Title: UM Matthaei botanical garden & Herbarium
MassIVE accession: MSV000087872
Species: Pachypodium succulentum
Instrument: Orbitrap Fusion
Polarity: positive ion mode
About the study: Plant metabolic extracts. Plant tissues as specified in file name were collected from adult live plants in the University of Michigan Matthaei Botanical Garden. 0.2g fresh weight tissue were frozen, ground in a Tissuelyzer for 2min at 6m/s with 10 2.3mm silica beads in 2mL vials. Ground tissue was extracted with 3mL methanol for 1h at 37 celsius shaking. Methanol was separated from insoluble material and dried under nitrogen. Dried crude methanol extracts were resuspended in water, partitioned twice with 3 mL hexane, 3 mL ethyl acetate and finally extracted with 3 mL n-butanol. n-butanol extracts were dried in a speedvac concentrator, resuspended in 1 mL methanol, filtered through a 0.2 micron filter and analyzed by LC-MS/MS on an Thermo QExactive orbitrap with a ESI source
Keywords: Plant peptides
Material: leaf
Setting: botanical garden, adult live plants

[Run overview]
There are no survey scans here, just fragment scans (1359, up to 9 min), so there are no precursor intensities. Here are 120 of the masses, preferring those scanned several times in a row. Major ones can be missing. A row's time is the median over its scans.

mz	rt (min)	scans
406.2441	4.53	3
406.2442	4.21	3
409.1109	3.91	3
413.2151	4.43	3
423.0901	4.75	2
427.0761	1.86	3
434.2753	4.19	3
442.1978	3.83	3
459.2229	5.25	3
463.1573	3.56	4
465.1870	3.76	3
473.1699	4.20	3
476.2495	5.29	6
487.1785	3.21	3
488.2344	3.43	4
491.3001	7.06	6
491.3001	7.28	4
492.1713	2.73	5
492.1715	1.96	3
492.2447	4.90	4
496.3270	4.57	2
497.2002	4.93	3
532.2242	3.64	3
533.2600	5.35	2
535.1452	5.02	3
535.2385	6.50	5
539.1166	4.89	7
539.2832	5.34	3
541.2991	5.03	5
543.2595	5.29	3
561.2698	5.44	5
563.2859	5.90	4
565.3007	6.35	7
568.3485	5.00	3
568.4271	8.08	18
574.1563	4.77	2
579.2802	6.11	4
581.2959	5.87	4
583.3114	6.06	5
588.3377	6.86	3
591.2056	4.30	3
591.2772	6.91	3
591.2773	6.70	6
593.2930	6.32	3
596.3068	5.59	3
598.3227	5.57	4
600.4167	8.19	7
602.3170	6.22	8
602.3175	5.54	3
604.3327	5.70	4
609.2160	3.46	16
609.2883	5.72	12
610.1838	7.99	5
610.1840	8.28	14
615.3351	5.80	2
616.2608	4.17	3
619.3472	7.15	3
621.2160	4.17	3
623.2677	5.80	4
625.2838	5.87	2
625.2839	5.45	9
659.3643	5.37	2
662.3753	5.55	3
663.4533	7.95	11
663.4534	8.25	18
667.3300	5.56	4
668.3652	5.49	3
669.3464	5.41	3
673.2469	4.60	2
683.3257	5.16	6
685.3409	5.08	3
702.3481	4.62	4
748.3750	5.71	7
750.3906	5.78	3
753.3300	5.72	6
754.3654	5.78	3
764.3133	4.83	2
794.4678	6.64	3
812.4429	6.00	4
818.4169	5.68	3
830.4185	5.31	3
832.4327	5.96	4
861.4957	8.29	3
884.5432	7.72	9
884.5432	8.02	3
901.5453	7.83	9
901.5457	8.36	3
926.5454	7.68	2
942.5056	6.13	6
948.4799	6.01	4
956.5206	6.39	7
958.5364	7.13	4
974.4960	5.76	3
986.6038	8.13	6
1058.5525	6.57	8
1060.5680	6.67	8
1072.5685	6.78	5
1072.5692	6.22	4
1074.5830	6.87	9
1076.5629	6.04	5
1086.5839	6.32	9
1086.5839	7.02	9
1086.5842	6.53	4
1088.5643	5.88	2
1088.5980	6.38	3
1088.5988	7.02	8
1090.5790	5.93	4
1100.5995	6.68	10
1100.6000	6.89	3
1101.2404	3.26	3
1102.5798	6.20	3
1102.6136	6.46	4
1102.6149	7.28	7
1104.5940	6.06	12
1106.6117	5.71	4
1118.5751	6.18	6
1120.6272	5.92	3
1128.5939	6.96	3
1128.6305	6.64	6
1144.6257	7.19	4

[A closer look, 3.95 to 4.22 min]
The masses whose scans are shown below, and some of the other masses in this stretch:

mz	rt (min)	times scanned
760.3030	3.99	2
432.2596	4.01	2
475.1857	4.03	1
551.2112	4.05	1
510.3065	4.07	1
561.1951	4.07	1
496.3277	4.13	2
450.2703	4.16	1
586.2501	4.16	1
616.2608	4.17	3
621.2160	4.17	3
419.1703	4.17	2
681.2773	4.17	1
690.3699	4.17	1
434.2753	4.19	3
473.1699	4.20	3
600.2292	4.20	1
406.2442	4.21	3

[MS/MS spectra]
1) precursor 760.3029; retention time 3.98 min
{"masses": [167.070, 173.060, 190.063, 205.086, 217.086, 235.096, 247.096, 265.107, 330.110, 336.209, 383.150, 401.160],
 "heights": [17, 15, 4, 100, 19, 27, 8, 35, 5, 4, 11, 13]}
Neutral formula C34H46O18 ([M+NH4]+); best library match Eleutheroside E, SMILES COc1cc(C2OCC3C(c4cc(OC)c(OC5OC(CO)C(O)C(O)C5O)c(OC)c4)OCC23)cc(OC)c1OC1OC(CO)C(O)C(O)C1O. No standard was run, so an isomer is possible.
Annotated peaks:
- 401.160 C22H25O7+
- 383.150 C22H23O6+
- 265.107 C14H17O5+
- 247.096 C14H15O4+
- 235.096 C13H15O4+
- 217.086 C13H13O3+
- 205.086 C12H13O3+
- 173.060 C11H9O2+
- 167.070 C9H11O3+

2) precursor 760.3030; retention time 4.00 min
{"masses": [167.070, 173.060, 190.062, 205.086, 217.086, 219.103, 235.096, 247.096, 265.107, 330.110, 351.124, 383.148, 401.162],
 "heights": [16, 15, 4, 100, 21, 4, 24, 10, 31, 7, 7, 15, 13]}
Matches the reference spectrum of Eleutheroside E. Formula C34H46O18, ion [M+NH4]+, structure C1OC(c2cc(OC)c(OC3OC(CO)C(O)C(O)C3O)c(OC)c2)C2COC(c3cc(OC)c(OC4OC(CO)C(O)C(O)C4O)c(OC)c3)C12. A positional isomer or stereoisomer could give the same spectrum.
Annotated peaks:
- 383.148 C22H23O6+
- 351.124 C21H19O5+
- 265.107 C14H17O5+
- 247.096 C14H15O4+
- 235.096 C13H15O4+
- 219.103 C13H15O3+
- 217.086 C13H13O3+
- 205.086 C12H13O3+
- 173.060 C11H9O2+
- 167.070 C9H11O3+

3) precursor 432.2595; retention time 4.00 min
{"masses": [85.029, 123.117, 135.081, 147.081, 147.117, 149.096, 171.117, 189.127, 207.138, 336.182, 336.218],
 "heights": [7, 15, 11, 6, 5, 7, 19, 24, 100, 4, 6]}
C21H38NO8+; most likely C21H34O8 as [M+NH4]+. No structure assigned. (p = 0.74).
Annotated peaks:
- 336.218 C19H30NO4+
- 336.182 C18H26NO5+
- 207.138 C13H19O2+
- 189.127 C13H17O+
- 171.117 C13H15+
- 149.096 C10H13O+
- 147.117 C11H15+
- 147.081 C10H11O+
- 135.081 C9H11O+
- 123.117 C9H15+
- 85.029 C4H5O2+

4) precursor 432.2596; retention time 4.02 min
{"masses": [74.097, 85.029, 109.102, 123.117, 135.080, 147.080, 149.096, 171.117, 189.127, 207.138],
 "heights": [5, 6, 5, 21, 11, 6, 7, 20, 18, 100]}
C21H38NO8+; most likely C21H34O8 as [M+NH4]+. No structure assigned. (p = 0.74).
Annotated peaks:
- 207.138 C13H19O2+
- 189.127 C13H17O+
- 171.117 C13H15+
- 149.096 C10H13O+
- 147.080 C10H11O+
- 135.080 C9H11O+
- 123.117 C9H15+
- 109.102 C8H13+
- 85.029 C4H5O2+

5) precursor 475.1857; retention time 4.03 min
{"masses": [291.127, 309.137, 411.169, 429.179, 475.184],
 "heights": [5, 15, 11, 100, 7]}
Mass differences fit CH2O2 to 429.179, CH2O2 + H2O to 411.169. Formula: undetermined. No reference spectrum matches.

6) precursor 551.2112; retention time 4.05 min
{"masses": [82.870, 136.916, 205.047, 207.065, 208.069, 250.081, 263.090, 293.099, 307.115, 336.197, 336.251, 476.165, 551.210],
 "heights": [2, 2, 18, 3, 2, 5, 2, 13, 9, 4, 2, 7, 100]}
C25H36NaO12+; most likely C25H36O12 as [M+Na]+. No structure assigned. (p = 0.94).
Annotated peaks:
- 551.210 C25H36NaO12+ (precursor)
- 476.165 C22H29NaO10+•
- 307.115 C14H20NaO6+
- 293.099 C13H18NaO6+
- 250.081 C11H15NaO5+•
- 207.065 C11H11O4+
- 205.047 C9H10NaO4+
Chance of each structure for C25H36O12 [M+Na]+:
- COc1cc(C(O)C(CO)Oc2c(OC)cc(CC(O)CO)cc2OC)cc(OC)c1OC(CO)CO (in silico), p=0.13
- COCOc1cc(OCOC)c(CC(O)C(O)c2ccc(OCOC)c(OCOC)c2)c(OCOC)c1, p=0.07
- none of these, p=0.80

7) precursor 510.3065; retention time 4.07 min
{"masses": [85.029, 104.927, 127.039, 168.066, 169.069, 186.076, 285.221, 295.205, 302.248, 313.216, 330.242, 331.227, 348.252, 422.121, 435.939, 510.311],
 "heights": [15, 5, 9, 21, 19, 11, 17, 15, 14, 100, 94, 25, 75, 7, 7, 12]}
Tentative composition C27H44NO8+. (p = 0.86).
Annotated peaks:
- 510.311 C27H44NO8+ (precursor)
- 331.227 C21H31O3+ loss of C6H13NO5
- 330.242 C21H32NO2+ loss of C6H12O6
- 313.216 C21H29O2+ loss of C6H15NO6
- 302.248 C20H32NO+
- 285.221 C20H29O+
- 186.076 C8H12NO4+
- 168.066 C8H10NO3+
- 127.039 C6H7O3+
- 85.029 C4H5O2+

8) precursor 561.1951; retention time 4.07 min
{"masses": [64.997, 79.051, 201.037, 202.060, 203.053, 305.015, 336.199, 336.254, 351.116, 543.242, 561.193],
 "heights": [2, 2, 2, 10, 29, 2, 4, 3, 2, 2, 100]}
Tentatively COc1cc(C(OC2OC(CO)C(O)C(O)C2O)C(CO)Oc2ccc(C=CCO)cc2OC)ccc1O or a related isomer (C26H34O12, [M+Na]+). (p = 0.52).
Annotated peaks:
- 561.193 C26H34NaO12+ (precursor)
- 305.015 C10H9O11+
- 203.053 C6H12NaO6+
- 202.060 C10H11NaO3+•
- 201.037 C6H10NaO6+
Chance of each structure for C26H34O12 [M+Na]+:
- COc1cc(C(OC2OC(CO)C(O)C(O)C2O)C(CO)Oc2ccc(C=CCO)cc2OC)ccc1O, p=0.13
- none of these, p=0.87

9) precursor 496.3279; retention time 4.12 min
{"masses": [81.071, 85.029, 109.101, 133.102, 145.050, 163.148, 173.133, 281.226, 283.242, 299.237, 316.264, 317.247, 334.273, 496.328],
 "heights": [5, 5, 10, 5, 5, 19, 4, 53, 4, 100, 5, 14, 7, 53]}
Ion formula C27H46NO7+; adduct and structure open. (p = 0.95).
Annotated peaks:
- 496.328 C27H46NO7+ (precursor)
- 334.273 C21H36NO2+ loss of C6H10O5
- 317.247 C21H33O2+ loss of C6H13NO5
- 316.264 C21H34NO+ loss of C6H12O6
- 299.237 C21H31O+ loss of C6H15NO6
- 283.242 C21H31+
- 173.133 C13H17+
- 163.148 C12H19+
- 145.050 C6H9O4+
- 133.102 C10H13+
- 109.101 C8H13+
- 85.029 C4H5O2+
- 81.071 C6H9+

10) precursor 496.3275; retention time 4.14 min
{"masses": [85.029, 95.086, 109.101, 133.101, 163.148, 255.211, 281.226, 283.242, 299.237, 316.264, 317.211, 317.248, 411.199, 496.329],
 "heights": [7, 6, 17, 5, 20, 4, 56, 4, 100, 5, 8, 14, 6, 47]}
Ion formula C27H46NO7+; adduct and structure open. (p = 0.95).
Annotated peaks:
- 496.329 C27H46NO7+ (precursor)
- 317.248 C21H33O2+ loss of C6H13NO5
- 317.211 C20H29O3+ loss of C7H17NO4
- 316.264 C21H34NO+ loss of C6H12O6
- 299.237 C21H31O+ loss of C6H15NO6
- 283.242 C21H31+
- 255.211 C19H27+
- 163.148 C12H19+
- 133.101 C10H13+
- 109.101 C8H13+
- 95.086 C7H11+
- 85.029 C4H5O2+

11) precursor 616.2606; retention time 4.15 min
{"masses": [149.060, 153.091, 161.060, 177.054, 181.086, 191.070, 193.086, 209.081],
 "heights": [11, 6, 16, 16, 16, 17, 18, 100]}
Tentatively COc1cc(C=CCO)cc(OC)c1OC(CO)C(O)c1cc(OC)c(OC2OC(CO)C(O)C(O)C2O)c(OC)c1 or a related isomer (C28H38O14, [M+NH4]+). (p = 0.52). Likely class: Lignan glycosides.
Annotated peaks:
- 209.081 C11H13O4+
- 193.086 C11H13O3+
- 191.070 C11H11O3+
- 181.086 C10H13O3+
- 177.054 C10H9O3+
- 161.060 C10H9O2+
- 153.091 C9H13O2+
- 149.060 C9H9O2+
Chance of each structure for C28H38O14 [M+NH4]+:
- COc1cc(C=CCO)cc(OC)c1OC(CO)C(O)c1cc(OC)c(OC2OC(CO)C(O)C(O)C2O)c(OC)c1, p=0.11
- COc1cc(C(O)C(COC2OC(CO)C(O)C(O)C2O)Oc2c(OC)cc(C=CCO)cc2OC)cc(OC)c1O, p=0.09
- COc1cc(C(O)C(CO)Oc2c(OC)cc(C=CCOC3OC(CO)C(O)C(O)C3O)cc2OC)cc(OC)c1O, p=0.04
- COc1cc(C(O)C(COC2C(O)OC(CO)C(O)C2O)Oc2c(OC)cc(C=CCO)cc2OC)cc(OC)c1O, p=0.03
- none of these, p=0.73

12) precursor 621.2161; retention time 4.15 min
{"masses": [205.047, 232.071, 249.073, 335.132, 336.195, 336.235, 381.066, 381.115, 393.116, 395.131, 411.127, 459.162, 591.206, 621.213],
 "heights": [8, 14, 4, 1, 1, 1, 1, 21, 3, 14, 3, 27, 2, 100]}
Elutes with scan 11, and the two masses fit one molecule, C28H38O14, as [M+NH4]+ there and [M+Na]+ here. That would make the ion C28H38NaO14+.
Annotated peaks:
- 621.213 C28H38NaO14+ (precursor)
- 591.206 C27H36NaO13+ loss of CH2O
- 459.162 C22H28NaO9+ loss of C6H10O5
- 395.131 C17H24NaO9+
- 393.116 C17H22NaO9+
- 381.115 C16H22NaO9+
- 249.073 C11H14NaO5+
- 232.071 C11H13NaO4+•
- 205.047 C9H10NaO4+
Chance of each structure for C28H38O14 [M+Na]+:
- COc1cc(C=CCO)cc(OC)c1OC(CO)C(O)c1cc(OC)c(OC2OC(CO)C(O)C(O)C2O)c(OC)c1, p=0.44
- COc1cc(C(O)C(COC2OC(CO)C(O)C(O)C2O)Oc2c(OC)cc(CC=CO)cc2OC)cc(OC)c1O, p=0.04
- COc1cc(OC(CO)C(O)c2cc(OC)c(OC3OC(CO)C(O)C(O)C3O)c(OC)c2)c(OC)cc1C=CCO, p=0.04
- none of these, p=0.48

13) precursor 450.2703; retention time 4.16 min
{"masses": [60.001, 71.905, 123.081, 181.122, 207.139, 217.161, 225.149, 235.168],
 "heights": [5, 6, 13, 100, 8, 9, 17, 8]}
Tentative composition C21H40NO9+. This ion alone may not settle the call. (p = 0.75).
Annotated peaks:
- 225.149 C13H21O3+
- 207.139 C13H19O2+
- 181.122 C11H17O2+
- 123.081 C8H11O+

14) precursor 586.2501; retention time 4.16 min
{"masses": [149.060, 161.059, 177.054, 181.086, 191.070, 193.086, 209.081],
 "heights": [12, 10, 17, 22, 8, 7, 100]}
Tentatively Citrusin B, COc1cc(C(O)C(CO)Oc2c(OC)cc(C=CCO)cc2OC)ccc1OC1OC(CO)C(O)C(O)C1O or a related isomer (C27H36O13, [M+NH4]+). (p = 0.52).
Annotated peaks:
- 209.081 C11H13O4+
- 193.086 C11H13O3+
- 191.070 C11H11O3+
- 181.086 C10H13O3+
- 177.054 C10H9O3+
- 161.059 C10H9O2+
- 149.060 C9H9O2+
Chance of each structure for C27H36O13 [M+NH4]+:
- Citrusin B, COc1cc(C(O)C(CO)Oc2c(OC)cc(C=CCO)cc2OC)ccc1OC1OC(CO)C(O)C(O)C1O, p=0.30
- Guaiacylglycerol beta-sinapyl ether 7-O-glucoside, COc1cc(C(OC2OC(CO)C(O)C(O)C2O)C(CO)Oc2c(OC)cc(C=CCO)cc2OC)ccc1O, p=0.11
- COc1cc(C(O)C(CO)Oc2c(OC)cc(C=CCOC3OC(CO)C(O)C(O)C3O)cc2OC)ccc1O, p=0.03
- none of these, p=0.56

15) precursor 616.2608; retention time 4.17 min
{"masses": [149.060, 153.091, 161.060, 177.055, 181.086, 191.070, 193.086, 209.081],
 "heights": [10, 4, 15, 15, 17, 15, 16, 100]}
Tentatively COc1cc(C=CCO)cc(OC)c1OC(CO)C(O)c1cc(OC)c(OC2OC(CO)C(O)C(O)C2O)c(OC)c1 or a related isomer (C28H38O14, [M+NH4]+). (p = 0.52).
Annotated peaks:
- 209.081 C11H13O4+
- 193.086 C11H13O3+
- 191.070 C11H11O3+
- 181.086 C10H13O3+
- 177.055 C10H9O3+
- 161.060 C10H9O2+
- 153.091 C9H13O2+
- 149.060 C9H9O2+
Chance of each structure for C28H38O14 [M+NH4]+:
- COc1cc(C=CCO)cc(OC)c1OC(CO)C(O)c1cc(OC)c(OC2OC(CO)C(O)C(O)C2O)c(OC)c1, p=0.11
- COc1cc(C(O)C(COC2OC(CO)C(O)C(O)C2O)Oc2c(OC)cc(C=CCO)cc2OC)cc(OC)c1O, p=0.09
- COc1cc(C(O)C(CO)Oc2c(OC)cc(C=CCOC3OC(CO)C(O)C(O)C3O)cc2OC)cc(OC)c1O, p=0.04
- COc1cc(C(O)C(COC2C(O)OC(CO)C(O)C2O)Oc2c(OC)cc(C=CCO)cc2OC)cc(OC)c1O, p=0.03
- none of these, p=0.73

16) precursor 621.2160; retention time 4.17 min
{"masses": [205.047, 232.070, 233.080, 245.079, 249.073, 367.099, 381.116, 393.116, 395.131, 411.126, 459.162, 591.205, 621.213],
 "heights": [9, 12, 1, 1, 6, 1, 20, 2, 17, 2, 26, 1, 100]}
Appears at about the same time as scan 11, and the two masses fit one molecule, C28H38O14, as [M+NH4]+ there and [M+Na]+ here. The ion is then C28H38NaO14+.
Annotated peaks:
- 621.213 C28H38NaO14+ (precursor)
- 591.205 C27H36NaO13+ loss of CH2O
- 459.162 C22H28NaO9+ loss of C6H10O5
- 411.126 C17H24NaO10+
- 395.131 C17H24NaO9+
- 393.116 C17H22NaO9+
- 381.116 C16H22NaO9+
- 367.099 C15H20NaO9+
- 249.073 C11H14NaO5+
- 245.079 C12H14NaO4+
- 233.080 C13H13O4+
- 232.070 C11H13NaO4+•
- 205.047 C9H10NaO4+
Chance of each structure for C28H38O14 [M+Na]+:
- COc1cc(C=CCO)cc(OC)c1OC(CO)C(O)c1cc(OC)c(OC2OC(CO)C(O)C(O)C2O)c(OC)c1, p=0.44
- COc1cc(C(O)C(COC2OC(CO)C(O)C(O)C2O)Oc2c(OC)cc(CC=CO)cc2OC)cc(OC)c1O, p=0.04
- COc1cc(OC(CO)C(O)c2cc(OC)c(OC3OC(CO)C(O)C(O)C3O)c(OC)c2)c(OC)cc1C=CCO, p=0.04
- none of these, p=0.48

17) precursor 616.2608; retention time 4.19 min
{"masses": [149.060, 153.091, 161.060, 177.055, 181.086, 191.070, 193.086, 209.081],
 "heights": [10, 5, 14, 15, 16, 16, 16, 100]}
Tentatively COc1cc(C=CCO)cc(OC)c1OC(CO)C(O)c1cc(OC)c(OC2OC(CO)C(O)C(O)C2O)c(OC)c1 or a related isomer (C28H38O14, [M+NH4]+). (p = 0.52).
Annotated peaks:
- 209.081 C11H13O4+
- 193.086 C11H13O3+
- 191.070 C11H11O3+
- 181.086 C10H13O3+
- 177.055 C10H9O3+
- 161.060 C10H9O2+
- 153.091 C9H13O2+
- 149.060 C9H9O2+
Chance of each structure for C28H38O14 [M+NH4]+:
- COc1cc(C=CCO)cc(OC)c1OC(CO)C(O)c1cc(OC)c(OC2OC(CO)C(O)C(O)C2O)c(OC)c1, p=0.11
- COc1cc(C(O)C(COC2OC(CO)C(O)C(O)C2O)Oc2c(OC)cc(C=CCO)cc2OC)cc(OC)c1O, p=0.09
- COc1cc(C(O)C(CO)Oc2c(OC)cc(C=CCOC3OC(CO)C(O)C(O)C3O)cc2OC)cc(OC)c1O, p=0.04
- COc1cc(C(O)C(COC2C(O)OC(CO)C(O)C2O)Oc2c(OC)cc(C=CCO)cc2OC)cc(OC)c1O, p=0.03
- none of these, p=0.73

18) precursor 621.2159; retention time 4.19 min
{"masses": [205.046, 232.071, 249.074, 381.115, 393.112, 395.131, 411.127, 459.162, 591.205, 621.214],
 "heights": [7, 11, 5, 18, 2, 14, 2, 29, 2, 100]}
Comes out with scan 11, and the two masses fit one molecule, C28H38O14, as [M+NH4]+ there and [M+Na]+ here. The ion is then C28H38NaO14+.
Annotated peaks:
- 621.214 C28H38NaO14+ (precursor)
- 591.205 C27H36NaO13+ loss of CH2O
- 459.162 C22H28NaO9+ loss of C6H10O5
- 395.131 C17H24NaO9+
- 381.115 C16H22NaO9+
- 249.074 C11H14NaO5+
- 232.071 C11H13NaO4+•
- 205.046 C9H10NaO4+
Chance of each structure for C28H38O14 [M+Na]+:
- COc1cc(C=CCO)cc(OC)c1OC(CO)C(O)c1cc(OC)c(OC2OC(CO)C(O)C(O)C2O)c(OC)c1, p=0.44
- COc1cc(C(O)C(COC2OC(CO)C(O)C(O)C2O)Oc2c(OC)cc(CC=CO)cc2OC)cc(OC)c1O, p=0.04
- COc1cc(OC(CO)C(O)c2cc(OC)c(OC3OC(CO)C(O)C(O)C3O)c(OC)c2)c(OC)cc1C=CCO, p=0.04
- none of these, p=0.48

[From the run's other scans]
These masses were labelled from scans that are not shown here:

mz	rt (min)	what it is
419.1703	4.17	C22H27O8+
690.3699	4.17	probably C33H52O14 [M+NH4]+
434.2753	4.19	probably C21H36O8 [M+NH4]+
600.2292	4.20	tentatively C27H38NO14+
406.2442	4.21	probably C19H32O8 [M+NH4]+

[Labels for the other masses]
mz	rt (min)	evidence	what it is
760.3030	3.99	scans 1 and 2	putatively Eleutheroside E or an isomer, C34H46O18 [M+NH4]+
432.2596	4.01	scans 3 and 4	probably C21H34O8 [M+NH4]+
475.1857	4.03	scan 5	unassigned
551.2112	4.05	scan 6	probably C25H36O12 [M+Na]+
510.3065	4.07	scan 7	tentatively C27H44NO8+
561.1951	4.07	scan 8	tentatively COc1cc(C(OC2OC(CO)C(O)C(O)C2O)C(CO)Oc2ccc(C=CCO)cc2OC)ccc1O or an isomer, C26H34O12 [M+Na]+
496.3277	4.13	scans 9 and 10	C27H46NO7+
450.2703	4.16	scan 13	tentatively C21H40NO9+
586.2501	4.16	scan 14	tentatively Citrusin B or an isomer, C27H36O13 [M+NH4]+
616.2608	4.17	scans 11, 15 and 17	tentatively COc1cc(C=CCO)cc(OC)c1OC(CO)C(O)c1cc(OC)c(OC2OC(CO)C(O)C(O)C2O)c(OC)c1 or an isomer, C28H38O14 [M+NH4]+
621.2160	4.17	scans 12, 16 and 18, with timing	probably [M+Na]+ of the molecule that gives 616.2608 (C28H38O14)
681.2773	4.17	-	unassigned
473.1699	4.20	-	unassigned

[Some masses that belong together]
- At 4.17 min, 2 masses probably come from one molecule, tentatively COc1cc(C=CCO)cc(OC)c1OC(CO)C(O)c1cc(OC)c(OC2OC(CO)C(O)C(O)C2O)c(OC)c1 or an isomer (C28H38O14): 616.2608 [M+NH4]+ and 621.2160 [M+Na]+.